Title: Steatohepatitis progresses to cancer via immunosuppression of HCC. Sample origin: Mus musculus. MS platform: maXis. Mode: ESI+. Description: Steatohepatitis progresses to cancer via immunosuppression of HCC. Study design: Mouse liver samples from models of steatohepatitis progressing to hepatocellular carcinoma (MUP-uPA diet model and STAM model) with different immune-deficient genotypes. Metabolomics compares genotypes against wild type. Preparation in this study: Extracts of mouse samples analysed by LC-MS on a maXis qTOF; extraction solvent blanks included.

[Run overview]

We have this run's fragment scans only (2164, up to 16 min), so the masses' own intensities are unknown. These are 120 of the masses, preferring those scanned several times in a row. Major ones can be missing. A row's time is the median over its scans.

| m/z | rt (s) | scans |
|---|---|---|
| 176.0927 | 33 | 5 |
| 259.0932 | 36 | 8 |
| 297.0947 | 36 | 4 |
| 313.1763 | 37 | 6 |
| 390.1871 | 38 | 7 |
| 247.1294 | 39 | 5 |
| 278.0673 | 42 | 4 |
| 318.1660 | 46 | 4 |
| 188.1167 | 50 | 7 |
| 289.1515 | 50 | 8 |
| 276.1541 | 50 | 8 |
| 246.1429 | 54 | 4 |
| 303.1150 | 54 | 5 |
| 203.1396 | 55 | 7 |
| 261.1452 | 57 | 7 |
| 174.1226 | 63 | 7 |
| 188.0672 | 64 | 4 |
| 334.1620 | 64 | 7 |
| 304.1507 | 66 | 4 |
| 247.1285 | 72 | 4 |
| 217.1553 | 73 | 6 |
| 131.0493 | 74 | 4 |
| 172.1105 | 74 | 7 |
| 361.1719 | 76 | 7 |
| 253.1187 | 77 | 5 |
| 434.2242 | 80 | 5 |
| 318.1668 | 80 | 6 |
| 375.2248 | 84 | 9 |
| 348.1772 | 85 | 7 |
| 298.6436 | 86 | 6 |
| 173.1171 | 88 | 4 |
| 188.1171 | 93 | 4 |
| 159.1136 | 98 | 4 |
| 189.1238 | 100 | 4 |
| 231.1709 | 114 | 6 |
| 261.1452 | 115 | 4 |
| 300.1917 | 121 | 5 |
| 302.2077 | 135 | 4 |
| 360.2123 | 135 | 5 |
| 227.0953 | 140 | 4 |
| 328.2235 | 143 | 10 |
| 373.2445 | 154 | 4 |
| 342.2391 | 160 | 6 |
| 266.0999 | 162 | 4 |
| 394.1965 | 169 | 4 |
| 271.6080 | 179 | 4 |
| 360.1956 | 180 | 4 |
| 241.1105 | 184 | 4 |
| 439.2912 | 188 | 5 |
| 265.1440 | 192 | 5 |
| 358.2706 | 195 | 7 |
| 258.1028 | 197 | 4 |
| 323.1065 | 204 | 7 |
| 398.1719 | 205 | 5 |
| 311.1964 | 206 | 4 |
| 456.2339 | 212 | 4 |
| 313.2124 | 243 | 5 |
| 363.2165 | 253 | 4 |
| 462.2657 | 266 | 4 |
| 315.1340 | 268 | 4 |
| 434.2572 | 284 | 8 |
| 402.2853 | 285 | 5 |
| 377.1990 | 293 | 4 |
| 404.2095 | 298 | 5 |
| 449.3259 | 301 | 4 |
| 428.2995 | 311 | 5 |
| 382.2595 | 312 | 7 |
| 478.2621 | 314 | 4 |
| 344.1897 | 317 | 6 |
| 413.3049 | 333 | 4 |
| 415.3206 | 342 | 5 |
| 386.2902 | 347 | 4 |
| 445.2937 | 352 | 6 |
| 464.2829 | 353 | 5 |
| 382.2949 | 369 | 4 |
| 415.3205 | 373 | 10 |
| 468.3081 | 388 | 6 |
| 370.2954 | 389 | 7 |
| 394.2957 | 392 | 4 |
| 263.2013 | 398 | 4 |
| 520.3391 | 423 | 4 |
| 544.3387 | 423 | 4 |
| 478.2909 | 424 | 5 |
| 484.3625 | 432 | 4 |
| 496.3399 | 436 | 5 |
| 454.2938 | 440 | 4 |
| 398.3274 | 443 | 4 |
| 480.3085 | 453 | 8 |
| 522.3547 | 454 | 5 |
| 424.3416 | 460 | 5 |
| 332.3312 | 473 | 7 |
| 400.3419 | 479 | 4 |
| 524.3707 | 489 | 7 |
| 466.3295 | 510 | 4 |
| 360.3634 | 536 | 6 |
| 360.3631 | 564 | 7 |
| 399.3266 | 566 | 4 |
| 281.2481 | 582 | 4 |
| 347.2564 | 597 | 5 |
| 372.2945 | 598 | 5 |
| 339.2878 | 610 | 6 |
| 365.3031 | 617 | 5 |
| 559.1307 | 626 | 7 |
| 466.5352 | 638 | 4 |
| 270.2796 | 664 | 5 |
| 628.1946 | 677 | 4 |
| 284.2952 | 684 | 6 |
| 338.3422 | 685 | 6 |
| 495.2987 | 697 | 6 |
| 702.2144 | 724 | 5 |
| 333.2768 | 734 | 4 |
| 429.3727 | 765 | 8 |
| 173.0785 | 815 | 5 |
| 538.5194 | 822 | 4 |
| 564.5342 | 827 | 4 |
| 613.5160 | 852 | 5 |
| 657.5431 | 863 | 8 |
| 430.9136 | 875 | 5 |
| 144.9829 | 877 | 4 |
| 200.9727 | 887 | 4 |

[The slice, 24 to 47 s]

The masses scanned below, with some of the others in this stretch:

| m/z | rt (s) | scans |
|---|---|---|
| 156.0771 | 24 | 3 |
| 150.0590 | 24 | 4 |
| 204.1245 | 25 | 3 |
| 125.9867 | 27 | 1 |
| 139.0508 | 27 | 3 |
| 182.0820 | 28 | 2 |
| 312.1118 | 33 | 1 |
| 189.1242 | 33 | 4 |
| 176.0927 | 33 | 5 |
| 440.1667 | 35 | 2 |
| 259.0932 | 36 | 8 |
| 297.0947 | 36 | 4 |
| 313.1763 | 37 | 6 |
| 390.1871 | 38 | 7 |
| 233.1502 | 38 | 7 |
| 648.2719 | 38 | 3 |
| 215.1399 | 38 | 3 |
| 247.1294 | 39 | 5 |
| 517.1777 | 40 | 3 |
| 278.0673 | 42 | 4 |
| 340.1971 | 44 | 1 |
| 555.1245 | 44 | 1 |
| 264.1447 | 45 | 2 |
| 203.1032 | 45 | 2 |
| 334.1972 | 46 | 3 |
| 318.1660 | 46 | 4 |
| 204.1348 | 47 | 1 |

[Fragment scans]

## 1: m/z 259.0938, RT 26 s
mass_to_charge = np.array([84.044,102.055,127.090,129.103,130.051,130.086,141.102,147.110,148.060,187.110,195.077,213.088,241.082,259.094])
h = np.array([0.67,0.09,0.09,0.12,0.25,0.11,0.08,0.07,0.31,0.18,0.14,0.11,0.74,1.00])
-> The ion is C10H15N2O6+. Likely class: Carboxylic acids and derivatives.
Annotated peaks: m/z 259.094 precursor; m/z 241.082 C10H13N2O5+ loss of H2O; m/z 213.088 C9H13N2O4+ loss of CH2O2; m/z 195.077 C9H11N2O3+ loss of CH2O2 + H2O; m/z 187.110 C8H15N2O3+ loss of C2O3; m/z 148.060 C5H10NO4+ loss of C5H5NO2; m/z 141.102 C7H13N2O+ loss of C3H2O5; m/z 130.086 C6H12NO2+ loss of C4H3NO4; m/z 130.051 C5H8NO3+ loss of C5H7NO3; m/z 129.103 C6H13N2O+ loss of C4H2O5; m/z 102.055 C4H8NO2+ loss of C6H7NO4; m/z 84.044 C4H6NO+ loss of C6H9NO5

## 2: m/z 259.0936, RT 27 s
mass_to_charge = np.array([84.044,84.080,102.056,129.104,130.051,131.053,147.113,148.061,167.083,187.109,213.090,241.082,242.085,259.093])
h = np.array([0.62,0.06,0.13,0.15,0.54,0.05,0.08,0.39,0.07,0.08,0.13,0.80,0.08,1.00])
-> The ion is C10H15N2O6+. Likely class: Carboxylic acids and derivatives.
Annotated peaks: m/z 259.093 precursor; m/z 241.082 C10H13N2O5+ loss of H2O; m/z 187.109 C8H15N2O3+ loss of C2O3; m/z 167.083 C8H11N2O2+ loss of C2H4O4; m/z 148.061 C5H10NO4+ loss of C5H5NO2; m/z 130.051 C5H8NO3+ loss of C5H7NO3; m/z 102.056 C4H8NO2+ loss of C6H7NO4; m/z 84.080 C5H10N+ loss of C5H5NO6; m/z 84.044 C4H6NO+ loss of C6H9NO5

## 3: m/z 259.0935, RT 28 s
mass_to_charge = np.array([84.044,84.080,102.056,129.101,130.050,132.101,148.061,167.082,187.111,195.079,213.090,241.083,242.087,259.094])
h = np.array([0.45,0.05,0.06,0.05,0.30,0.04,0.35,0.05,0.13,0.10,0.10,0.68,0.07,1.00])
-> The ion is C10H15N2O6+. Likely class: Carboxylic acids and derivatives.
Annotated peaks: m/z 259.094 precursor; m/z 241.083 C10H13N2O5+ loss of H2O; m/z 213.090 C9H13N2O4+ loss of CH2O2; m/z 195.079 C9H11N2O3+ loss of CH2O2 + H2O; m/z 167.082 C8H11N2O2+ loss of C2H4O4; m/z 148.061 C5H10NO4+ loss of C5H5NO2; m/z 130.050 C5H8NO3+ loss of C5H7NO3; m/z 129.101 C6H13N2O+ loss of C4H2O5; m/z 102.056 C4H8NO2+ loss of C6H7NO4; m/z 84.080 C5H10N+ loss of C5H5NO6; m/z 84.044 C4H6NO+ loss of C6H9NO5

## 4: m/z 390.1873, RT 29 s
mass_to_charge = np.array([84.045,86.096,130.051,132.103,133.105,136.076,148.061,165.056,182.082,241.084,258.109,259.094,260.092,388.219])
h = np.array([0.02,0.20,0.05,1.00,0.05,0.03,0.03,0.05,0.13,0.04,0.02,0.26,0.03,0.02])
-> C16H28N3O8+; most likely C16H27N3O8 as [M+H]+. No structure assigned.
Annotated peaks: m/z 259.094 C10H15N2O6+ loss of C6H13NO2; m/z 241.084 C10H13N2O5+ loss of C6H15NO3; m/z 182.082 C9H12NO3+; m/z 165.056 C9H9O3+; m/z 132.103 C6H14NO2+; m/z 130.051 C5H8NO3+; m/z 86.096 C5H12N+

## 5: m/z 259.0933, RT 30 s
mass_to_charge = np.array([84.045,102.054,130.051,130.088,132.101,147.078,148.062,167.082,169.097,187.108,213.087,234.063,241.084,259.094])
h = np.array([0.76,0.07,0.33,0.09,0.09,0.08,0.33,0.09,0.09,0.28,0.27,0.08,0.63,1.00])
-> The ion is C10H15N2O6+. Likely class: Carboxylic acids and derivatives. A better scan would help confirm this.
Candidates for C10H14N2O6 [M+H]+, with the chance of each: O=C(O)CCC1N=C(O)C(CCC(=O)O)N=C1O, p=25%; PyroGlu-Glu, O=C(O)CCC(NC(=O)C1CCC(=O)N1)C(=O)O, p=5%; 5,10-dioxo-1,6-diazecane-2,7-dicarboxylic acid, O=C1CCC(C(=O)O)NC(=O)CCC(C(=O)O)N1, p=4%; something else, p=66%
Annotated peaks: m/z 259.094 precursor; m/z 241.084 C10H13N2O5+ loss of H2O; m/z 213.087 C9H13N2O4+ loss of CH2O2; m/z 187.108 C8H15N2O3+ loss of C2O3; m/z 169.097 C8H13N2O2+ loss of C2H2O4; m/z 167.082 C8H11N2O2+ loss of C2H4O4; m/z 148.062 C5H10NO4+ loss of C5H5NO2; m/z 147.078 C5H11N2O3+ loss of C5H4O3; m/z 130.088 C6H12NO2+ loss of C4H3NO4; m/z 130.051 C5H8NO3+ loss of C5H7NO3; m/z 102.054 C4H8NO2+ loss of C6H7NO4; m/z 84.045 C4H6NO+ loss of C6H9NO5

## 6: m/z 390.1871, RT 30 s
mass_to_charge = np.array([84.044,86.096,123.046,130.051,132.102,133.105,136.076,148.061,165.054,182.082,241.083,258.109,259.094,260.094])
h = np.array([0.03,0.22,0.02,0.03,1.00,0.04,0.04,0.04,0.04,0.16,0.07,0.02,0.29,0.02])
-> C16H28N3O8+; most likely C16H27N3O8 as [M+H]+. No structure assigned.
Annotated peaks: m/z 259.094 C10H15N2O6+ loss of C6H13NO2; m/z 241.083 C10H13N2O5+ loss of C6H15NO3; m/z 182.082 C9H12NO3+; m/z 165.054 C9H9O3+; m/z 148.061 C5H10NO4+; m/z 136.076 C8H10NO+; m/z 132.102 C6H14NO2+; m/z 86.096 C5H12N+

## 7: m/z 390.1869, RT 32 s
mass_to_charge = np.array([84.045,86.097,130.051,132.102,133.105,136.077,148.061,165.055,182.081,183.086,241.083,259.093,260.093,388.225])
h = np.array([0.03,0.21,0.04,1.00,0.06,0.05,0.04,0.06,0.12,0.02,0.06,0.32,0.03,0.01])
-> C16H28N3O8+; most likely C16H27N3O8 as [M+H]+. No structure assigned.
Annotated peaks: m/z 259.093 C10H15N2O6+ loss of C6H13NO2; m/z 241.083 C10H13N2O5+ loss of C6H15NO3; m/z 182.081 C9H12NO3+; m/z 165.055 C9H9O3+; m/z 148.061 C5H10NO4+; m/z 136.077 C8H10NO+; m/z 132.102 C6H14NO2+; m/z 86.097 C5H12N+

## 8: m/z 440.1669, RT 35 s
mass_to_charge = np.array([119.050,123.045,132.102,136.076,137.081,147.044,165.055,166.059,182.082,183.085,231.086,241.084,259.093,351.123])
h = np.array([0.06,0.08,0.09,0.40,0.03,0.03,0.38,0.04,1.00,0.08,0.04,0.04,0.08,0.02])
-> [M+H]+ of C19H25N3O9; a weak lead is Glu-Glu-Tyr, NC(CCC(=O)O)C(=O)NC(CCC(=O)O)C(=O)NC(Cc1ccc(O)cc1)C(=O)O or something close to it.
Candidates for C19H25N3O9 [M+H]+, with the chance of each: Glu-Glu-Tyr, NC(CCC(=O)O)C(=O)NC(CCC(=O)O)C(=O)NC(Cc1ccc(O)cc1)C(=O)O, p=41%; Glu-Tyr-Glu, NC(CCC(=O)O)C(=O)NC(Cc1ccc(O)cc1)C(=O)NC(CCC(=O)O)C(=O)O, p=3%; something else, p=56%
Annotated peaks: m/z 259.093 C10H15N2O6+ loss of C9H11NO3; m/z 231.086 C10H15O6+; m/z 182.082 C9H12NO3+; m/z 165.055 C9H9O3+; m/z 136.076 C8H10NO+; m/z 132.102 C6H14NO2+; m/z 123.045 C7H7O2+; m/z 119.050 C8H7O+

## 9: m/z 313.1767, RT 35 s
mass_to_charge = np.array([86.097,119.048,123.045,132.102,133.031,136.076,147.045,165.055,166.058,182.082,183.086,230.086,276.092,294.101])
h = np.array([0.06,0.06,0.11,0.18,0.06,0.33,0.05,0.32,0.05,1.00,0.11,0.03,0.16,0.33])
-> Tentative composition C20H25O3+. This spectrum alone may not be enough to confirm it. Some main peaks are unassigned, so the spectrum may be mixed.

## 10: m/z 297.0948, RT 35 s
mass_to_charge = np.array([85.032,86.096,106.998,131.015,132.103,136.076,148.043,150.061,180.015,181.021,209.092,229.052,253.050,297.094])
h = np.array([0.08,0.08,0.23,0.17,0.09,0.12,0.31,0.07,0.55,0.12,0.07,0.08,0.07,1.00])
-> [M+H]+ of C10H20N2O4S2; best candidate, uncertain: Penicillamine disulfide, CC(C)(SSC(C)(C)C(N)C(=O)O)C(N)C(=O)O.
Candidates for C10H20N2O4S2 [M+H]+, with the chance of each: Penicillamine disulfide, CC(C)(SSC(C)(C)C(N)C(=O)O)C(N)C(=O)O, p=61%; something else, p=39%
Annotated peaks: m/z 297.094 precursor; m/z 180.015 C5H10NO2S2+ loss of C5H11NO2; m/z 148.043 C5H10NO2S+ loss of C5H11NO2S; m/z 136.076 C8H10NO+; m/z 132.103 C6H14NO2+ loss of C4H7NO2S2; m/z 131.015 C5H7O2S+ loss of C5H14N2O2S; m/z 106.998 C3H7S2+ loss of C7H14N2O4; m/z 86.096 C5H12N+

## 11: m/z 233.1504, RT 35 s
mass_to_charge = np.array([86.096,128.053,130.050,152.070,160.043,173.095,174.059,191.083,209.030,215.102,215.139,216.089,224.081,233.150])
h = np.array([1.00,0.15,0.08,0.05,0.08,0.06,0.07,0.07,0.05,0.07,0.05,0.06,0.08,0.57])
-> Tentative composition C10H21N2O4+.
Annotated peaks: m/z 233.150 precursor; m/z 215.139 C10H19N2O3+ loss of H2O; m/z 152.070 C8H10NO2+; m/z 130.050 C5H8NO3+ loss of C5H13NO; m/z 86.096 C5H12N+ loss of C5H9NO4

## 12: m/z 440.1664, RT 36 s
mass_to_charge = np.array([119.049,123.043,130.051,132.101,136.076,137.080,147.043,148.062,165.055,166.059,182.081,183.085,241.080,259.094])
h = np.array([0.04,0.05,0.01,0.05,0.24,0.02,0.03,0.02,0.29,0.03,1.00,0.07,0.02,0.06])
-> [M+H]+ of C19H25N3O9; a weak lead is Glu-Glu-Tyr, NC(CCC(=O)O)C(=O)NC(CCC(=O)O)C(=O)NC(Cc1ccc(O)cc1)C(=O)O or something close to it.
Candidates for C19H25N3O9 [M+H]+, with the chance of each: Glu-Glu-Tyr, NC(CCC(=O)O)C(=O)NC(CCC(=O)O)C(=O)NC(Cc1ccc(O)cc1)C(=O)O, p=41%; Glu-Tyr-Glu, NC(CCC(=O)O)C(=O)NC(Cc1ccc(O)cc1)C(=O)NC(CCC(=O)O)C(=O)O, p=3%; something else, p=56%
Annotated peaks: m/z 182.081 C9H12NO3+; m/z 165.055 C9H9O3+; m/z 136.076 C8H10NO+; m/z 132.101 C6H14NO2+; m/z 123.043 C7H7O2+; m/z 119.049 C8H7O+

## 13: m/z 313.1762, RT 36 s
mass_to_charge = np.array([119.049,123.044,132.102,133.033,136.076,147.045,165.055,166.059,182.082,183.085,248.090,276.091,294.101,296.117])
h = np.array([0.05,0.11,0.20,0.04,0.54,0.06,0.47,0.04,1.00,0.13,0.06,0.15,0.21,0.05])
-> Formula candidates: C15H25N2O5+, score 0.21. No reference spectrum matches.

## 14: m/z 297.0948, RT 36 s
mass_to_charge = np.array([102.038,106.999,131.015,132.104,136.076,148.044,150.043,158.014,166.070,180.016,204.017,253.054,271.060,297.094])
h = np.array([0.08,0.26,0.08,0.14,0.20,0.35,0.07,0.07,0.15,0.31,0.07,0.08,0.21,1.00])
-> [M+H]+ of C10H20N2O4S2; best candidate, uncertain: Penicillamine disulfide, CC(C)(SSC(C)(C)C(N)C(=O)O)C(N)C(=O)O. Likely class: Carboxylic acids and derivatives.
Candidates for C10H20N2O4S2 [M+H]+, with the chance of each: Penicillamine disulfide, CC(C)(SSC(C)(C)C(N)C(=O)O)C(N)C(=O)O, p=61%; something else, p=39%
Annotated peaks: m/z 297.094 precursor; m/z 253.054 C9H17O4S2+ loss of CH4N2; m/z 204.017 C7H10NO2S2+; m/z 180.016 C5H10NO2S2+ loss of C5H11NO2; m/z 148.044 C5H10NO2S+ loss of C5H11NO2S; m/z 136.076 C8H10NO+; m/z 132.104 C6H14NO2+ loss of C4H7NO2S2; m/z 131.015 C5H7O2S+ loss of C5H14N2O2S; m/z 106.999 C3H7S2+ loss of C7H14N2O4; m/z 102.038 C4H8NS+ loss of C6H13NO4S

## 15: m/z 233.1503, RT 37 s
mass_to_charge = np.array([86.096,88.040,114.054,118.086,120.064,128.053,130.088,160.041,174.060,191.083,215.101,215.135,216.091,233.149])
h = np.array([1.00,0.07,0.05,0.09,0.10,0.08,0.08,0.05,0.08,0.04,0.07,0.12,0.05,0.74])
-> C10H21N2O4+; most likely C10H20N2O4 as [M+H]+. No structure assigned. Likely class: Carboxylic acids and derivatives.
Candidates for C10H20N2O4 [M+H]+, with the chance of each: Ile-Thr, CCC(C)C(N)C(=O)NC(C(=O)O)C(C)O, p=11%; CCC(C)C(NC(=O)C(N)CO)C(=O)OC (in silico), p=3%; something else, p=86%
Annotated peaks: m/z 233.149 precursor; m/z 130.088 C6H12NO2+ loss of C4H9NO2; m/z 118.086 C5H12NO2+ loss of C5H9NO2; m/z 114.054 C5H8NO2+ loss of C5H13NO2; m/z 88.040 C3H6NO2+ loss of C7H15NO2; m/z 86.096 C5H12N+ loss of C5H9NO4

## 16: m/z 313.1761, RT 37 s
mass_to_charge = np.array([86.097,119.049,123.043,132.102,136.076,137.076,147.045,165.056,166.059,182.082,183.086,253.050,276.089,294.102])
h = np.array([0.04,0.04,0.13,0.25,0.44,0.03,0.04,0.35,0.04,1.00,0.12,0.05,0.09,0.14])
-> Tentative composition C20H25O3+. This spectrum alone may not be enough to confirm it. Some main peaks are unassigned, so the spectrum may be mixed.

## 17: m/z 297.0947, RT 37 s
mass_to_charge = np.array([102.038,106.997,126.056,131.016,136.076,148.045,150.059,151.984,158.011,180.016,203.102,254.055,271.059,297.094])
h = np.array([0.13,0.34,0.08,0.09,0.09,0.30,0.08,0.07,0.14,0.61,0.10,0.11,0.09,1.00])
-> [M+H]+ of C10H20N2O4S2; best candidate, uncertain: Penicillamine disulfide, CC(C)(SSC(C)(C)C(N)C(=O)O)C(N)C(=O)O. Likely class: Carboxylic acids and derivatives.
Candidates for C10H20N2O4S2 [M+H]+, with the chance of each: Penicillamine disulfide, CC(C)(SSC(C)(C)C(N)C(=O)O)C(N)C(=O)O, p=61%; something else, p=39%
Annotated peaks: m/z 297.094 precursor; m/z 203.102 C8H15N2O4+ loss of C2H6S2; m/z 180.016 C5H10NO2S2+ loss of C5H11NO2; m/z 151.984 C3H6NO2S2+ loss of C7H15NO2; m/z 150.059 C5H12NO2S+ loss of C5H9NO2S; m/z 148.045 C5H10NO2S+ loss of C5H11NO2S; m/z 136.076 C8H10NO+; m/z 131.016 C5H7O2S+ loss of C5H14N2O2S; m/z 126.056 C6H8NO2+; m/z 106.997 C3H7S2+ loss of C7H14N2O4; m/z 102.038 C4H8NS+ loss of C6H13NO4S

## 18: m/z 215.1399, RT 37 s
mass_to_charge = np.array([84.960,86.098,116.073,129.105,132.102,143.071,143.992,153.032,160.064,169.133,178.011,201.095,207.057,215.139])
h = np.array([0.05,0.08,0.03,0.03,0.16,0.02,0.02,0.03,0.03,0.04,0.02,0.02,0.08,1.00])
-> The ion is C10H19N2O3+. A better scan would help confirm this.

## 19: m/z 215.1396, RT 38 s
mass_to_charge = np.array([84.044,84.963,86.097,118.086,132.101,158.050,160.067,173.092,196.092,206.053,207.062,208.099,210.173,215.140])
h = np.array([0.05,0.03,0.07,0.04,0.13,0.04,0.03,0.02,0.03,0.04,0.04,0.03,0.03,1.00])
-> Tentative composition C10H19N2O3+.

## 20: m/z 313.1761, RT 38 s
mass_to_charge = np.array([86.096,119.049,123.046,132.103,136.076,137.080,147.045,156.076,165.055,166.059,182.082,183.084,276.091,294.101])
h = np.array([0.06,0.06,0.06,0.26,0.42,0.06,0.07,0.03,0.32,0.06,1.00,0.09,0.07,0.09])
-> Tentative composition C20H25O3+. This spectrum alone may not be enough to confirm it. Some main peaks are unassigned, so the spectrum may be mixed.

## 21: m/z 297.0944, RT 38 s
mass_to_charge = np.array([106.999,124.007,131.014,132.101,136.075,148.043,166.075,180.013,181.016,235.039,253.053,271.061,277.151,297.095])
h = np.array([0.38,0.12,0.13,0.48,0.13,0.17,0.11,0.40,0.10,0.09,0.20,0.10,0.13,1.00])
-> [M+H]+ of C10H20N2O4S2; best candidate, uncertain: Penicillamine disulfide, CC(C)(SSC(C)(C)C(N)C(=O)O)C(N)C(=O)O. A better scan would help confirm this.
Candidates for C10H20N2O4S2 [M+H]+, with the chance of each: Penicillamine disulfide, CC(C)(SSC(C)(C)C(N)C(=O)O)C(N)C(=O)O, p=57%; something else, p=43%
Annotated peaks: m/z 297.095 precursor; m/z 148.043 C5H10NO2S+ loss of C5H11NO2S; m/z 136.075 C8H10NO+; m/z 132.101 C6H14NO2+ loss of C4H7NO2S2; m/z 124.007 C2H6NO3S+ loss of C8H15NOS; m/z 106.999 C3H7S2+ loss of C7H14N2O4

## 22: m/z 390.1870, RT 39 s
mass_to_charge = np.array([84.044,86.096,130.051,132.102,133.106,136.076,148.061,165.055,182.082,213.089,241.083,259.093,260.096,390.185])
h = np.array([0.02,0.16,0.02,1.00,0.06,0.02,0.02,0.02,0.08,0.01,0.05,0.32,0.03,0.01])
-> C16H28N3O8+; most likely C16H27N3O8 as [M+H]+. No structure assigned.
Annotated peaks: m/z 390.185 precursor; m/z 259.093 C10H15N2O6+ loss of C6H13NO2; m/z 241.083 C10H13N2O5+ loss of C6H15NO3; m/z 182.082 C9H12NO3+; m/z 132.102 C6H14NO2+; m/z 86.096 C5H12N+

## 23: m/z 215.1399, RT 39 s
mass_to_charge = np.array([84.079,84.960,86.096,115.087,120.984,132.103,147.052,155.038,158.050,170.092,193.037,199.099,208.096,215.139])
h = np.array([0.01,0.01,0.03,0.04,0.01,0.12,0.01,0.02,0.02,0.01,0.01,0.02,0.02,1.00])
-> The ion is C10H19N2O3+. A better scan would help confirm this.
Annotated peaks: m/z 215.139 precursor; m/z 132.103 C6H14NO2+ loss of C4H5NO; m/z 115.087 C5H11N2O+ loss of C5H8O2; m/z 86.096 C5H12N+ loss of C5H7NO3

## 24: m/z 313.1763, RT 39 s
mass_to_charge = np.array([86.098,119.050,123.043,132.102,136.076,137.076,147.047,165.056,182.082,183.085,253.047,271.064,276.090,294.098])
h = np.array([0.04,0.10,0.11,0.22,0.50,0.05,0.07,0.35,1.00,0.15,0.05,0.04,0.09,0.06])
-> Tentative composition C20H25O3+. This spectrum alone may not be enough to confirm it. Some main peaks are unassigned, so the spectrum may be mixed.

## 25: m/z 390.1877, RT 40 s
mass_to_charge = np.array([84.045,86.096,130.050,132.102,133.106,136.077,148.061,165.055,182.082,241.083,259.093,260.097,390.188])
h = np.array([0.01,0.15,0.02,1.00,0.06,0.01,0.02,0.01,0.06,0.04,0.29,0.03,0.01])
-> C16H28N3O8+; most likely C16H27N3O8 as [M+H]+. No structure assigned.
Candidates for C16H27N3O8 [M+H]+, with the chance of each: Glu-Glu-Ile, CCC(C)C(NC(=O)C(CCC(=O)O)NC(=O)C(N)CCC(=O)O)C(=O)O, p=30%; Glu-Glu-Leu, CC(C)CC(NC(=O)C(CCC(=O)O)NC(=O)C(N)CCC(=O)O)C(=O)O, p=10%; Glu-Ile-Glu, CCC(C)C(NC(=O)C(N)CCC(=O)O)C(=O)NC(CCC(=O)O)C(=O)O, p=3%; something else, p=57%
Annotated peaks: m/z 390.188 precursor; m/z 259.093 C10H15N2O6+ loss of C6H13NO2; m/z 241.083 C10H13N2O5+ loss of C6H15NO3; m/z 182.082 C9H12NO3+; m/z 132.102 C6H14NO2+; m/z 86.096 C5H12N+

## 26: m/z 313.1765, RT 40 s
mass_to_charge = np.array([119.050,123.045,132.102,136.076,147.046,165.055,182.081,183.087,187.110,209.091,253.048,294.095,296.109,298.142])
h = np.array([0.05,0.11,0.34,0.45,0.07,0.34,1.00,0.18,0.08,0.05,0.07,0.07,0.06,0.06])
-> Formula candidates: C15H25N2O5+, score 0.13. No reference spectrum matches.

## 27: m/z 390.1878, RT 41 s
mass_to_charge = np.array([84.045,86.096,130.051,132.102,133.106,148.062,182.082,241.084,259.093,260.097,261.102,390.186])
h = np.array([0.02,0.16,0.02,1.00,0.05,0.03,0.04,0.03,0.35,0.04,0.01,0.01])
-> C16H28N3O8+; most likely C16H27N3O8 as [M+H]+. No structure assigned.
Candidates for C16H27N3O8 [M+H]+, with the chance of each: Glu-Glu-Ile, CCC(C)C(NC(=O)C(CCC(=O)O)NC(=O)C(N)CCC(=O)O)C(=O)O, p=30%; Glu-Glu-Leu, CC(C)CC(NC(=O)C(CCC(=O)O)NC(=O)C(N)CCC(=O)O)C(=O)O, p=10%; Glu-Ile-Glu, CCC(C)C(NC(=O)C(N)CCC(=O)O)C(=O)NC(CCC(=O)O)C(=O)O, p=3%; something else, p=57%
Annotated peaks: m/z 390.186 precursor; m/z 259.093 C10H15N2O6+ loss of C6H13NO2; m/z 132.102 C6H14NO2+; m/z 86.096 C5H12N+

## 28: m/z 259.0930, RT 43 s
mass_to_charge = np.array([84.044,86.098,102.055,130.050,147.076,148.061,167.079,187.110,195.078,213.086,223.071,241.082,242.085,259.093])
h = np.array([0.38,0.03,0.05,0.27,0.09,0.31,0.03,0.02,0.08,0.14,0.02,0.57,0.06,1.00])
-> The ion is C10H15N2O6+. Likely class: Carboxylic acids and derivatives.
Annotated peaks: m/z 259.093 precursor; m/z 241.082 C10H13N2O5+ loss of H2O; m/z 213.086 C9H13N2O4+ loss of CH2O2; m/z 195.078 C9H11N2O3+ loss of CH2O2 + H2O; m/z 148.061 C5H10NO4+ loss of C5H5NO2; m/z 147.076 C5H11N2O3+ loss of C5H4O3; m/z 130.050 C5H8NO3+ loss of C5H7NO3; m/z 102.055 C4H8NO2+ loss of C6H7NO4; m/z 86.098 C5H12N+ loss of C5H3NO6; m/z 84.044 C4H6NO+ loss of C6H9NO5

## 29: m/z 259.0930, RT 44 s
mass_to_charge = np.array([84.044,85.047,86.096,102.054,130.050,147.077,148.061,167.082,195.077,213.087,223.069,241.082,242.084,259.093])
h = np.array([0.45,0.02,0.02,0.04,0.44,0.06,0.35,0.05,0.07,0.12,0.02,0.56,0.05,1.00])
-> The ion is C10H15N2O6+. Likely class: Carboxylic acids and derivatives.
Annotated peaks: m/z 259.093 precursor; m/z 241.082 C10H13N2O5+ loss of H2O; m/z 213.087 C9H13N2O4+ loss of CH2O2; m/z 195.077 C9H11N2O3+ loss of CH2O2 + H2O; m/z 167.082 C8H11N2O2+ loss of C2H4O4; m/z 148.061 C5H10NO4+ loss of C5H5NO2; m/z 147.077 C5H11N2O3+ loss of C5H4O3; m/z 130.050 C5H8NO3+ loss of C5H7NO3; m/z 102.054 C4H8NO2+ loss of C6H7NO4; m/z 84.044 C4H6NO+ loss of C6H9NO5

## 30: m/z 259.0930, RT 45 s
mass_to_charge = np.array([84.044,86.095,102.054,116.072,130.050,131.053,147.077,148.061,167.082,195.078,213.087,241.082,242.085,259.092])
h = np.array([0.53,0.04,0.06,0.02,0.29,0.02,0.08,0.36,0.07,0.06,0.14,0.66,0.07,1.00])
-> The ion is C10H15N2O6+. Likely class: Carboxylic acids and derivatives.
Annotated peaks: m/z 259.092 precursor; m/z 241.082 C10H13N2O5+ loss of H2O; m/z 213.087 C9H13N2O4+ loss of CH2O2; m/z 195.078 C9H11N2O3+ loss of CH2O2 + H2O; m/z 167.082 C8H11N2O2+ loss of C2H4O4; m/z 148.061 C5H10NO4+ loss of C5H5NO2; m/z 147.077 C5H11N2O3+ loss of C5H4O3; m/z 130.050 C5H8NO3+ loss of C5H7NO3; m/z 102.054 C4H8NO2+ loss of C6H7NO4; m/z 84.044 C4H6NO+ loss of C6H9NO5

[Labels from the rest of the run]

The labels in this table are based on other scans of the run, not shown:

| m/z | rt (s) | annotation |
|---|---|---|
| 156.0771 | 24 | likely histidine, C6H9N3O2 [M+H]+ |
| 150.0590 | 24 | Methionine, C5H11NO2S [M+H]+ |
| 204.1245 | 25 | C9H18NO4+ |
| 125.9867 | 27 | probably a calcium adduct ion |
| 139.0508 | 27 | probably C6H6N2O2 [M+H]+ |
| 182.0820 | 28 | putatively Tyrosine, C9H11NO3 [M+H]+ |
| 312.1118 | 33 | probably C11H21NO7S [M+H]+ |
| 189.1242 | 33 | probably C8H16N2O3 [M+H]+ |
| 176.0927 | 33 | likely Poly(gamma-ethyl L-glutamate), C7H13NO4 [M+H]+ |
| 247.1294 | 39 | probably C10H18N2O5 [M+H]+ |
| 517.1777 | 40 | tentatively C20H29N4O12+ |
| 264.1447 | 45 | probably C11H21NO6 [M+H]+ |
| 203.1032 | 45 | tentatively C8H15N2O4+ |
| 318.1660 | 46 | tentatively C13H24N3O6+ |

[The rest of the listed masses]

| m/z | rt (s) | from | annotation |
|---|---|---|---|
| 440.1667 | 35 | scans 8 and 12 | tentatively Glu-Glu-Tyr or an isomer, C19H25N3O9 [M+H]+ |
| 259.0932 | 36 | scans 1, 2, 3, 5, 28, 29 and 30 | C10H15N2O6+ |
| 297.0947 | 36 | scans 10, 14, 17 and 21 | tentatively Penicillamine disulfide, C10H20N2O4S2 [M+H]+ |
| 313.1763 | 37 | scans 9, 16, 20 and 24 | tentatively C20H25O3+ (the spectrum may be mixed) |
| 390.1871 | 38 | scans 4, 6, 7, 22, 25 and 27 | probably C16H27N3O8 [M+H]+ |
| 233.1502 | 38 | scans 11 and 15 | probably C10H20N2O4 [M+H]+ |
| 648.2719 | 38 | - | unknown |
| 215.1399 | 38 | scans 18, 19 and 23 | probably C10H19N2O3+ |
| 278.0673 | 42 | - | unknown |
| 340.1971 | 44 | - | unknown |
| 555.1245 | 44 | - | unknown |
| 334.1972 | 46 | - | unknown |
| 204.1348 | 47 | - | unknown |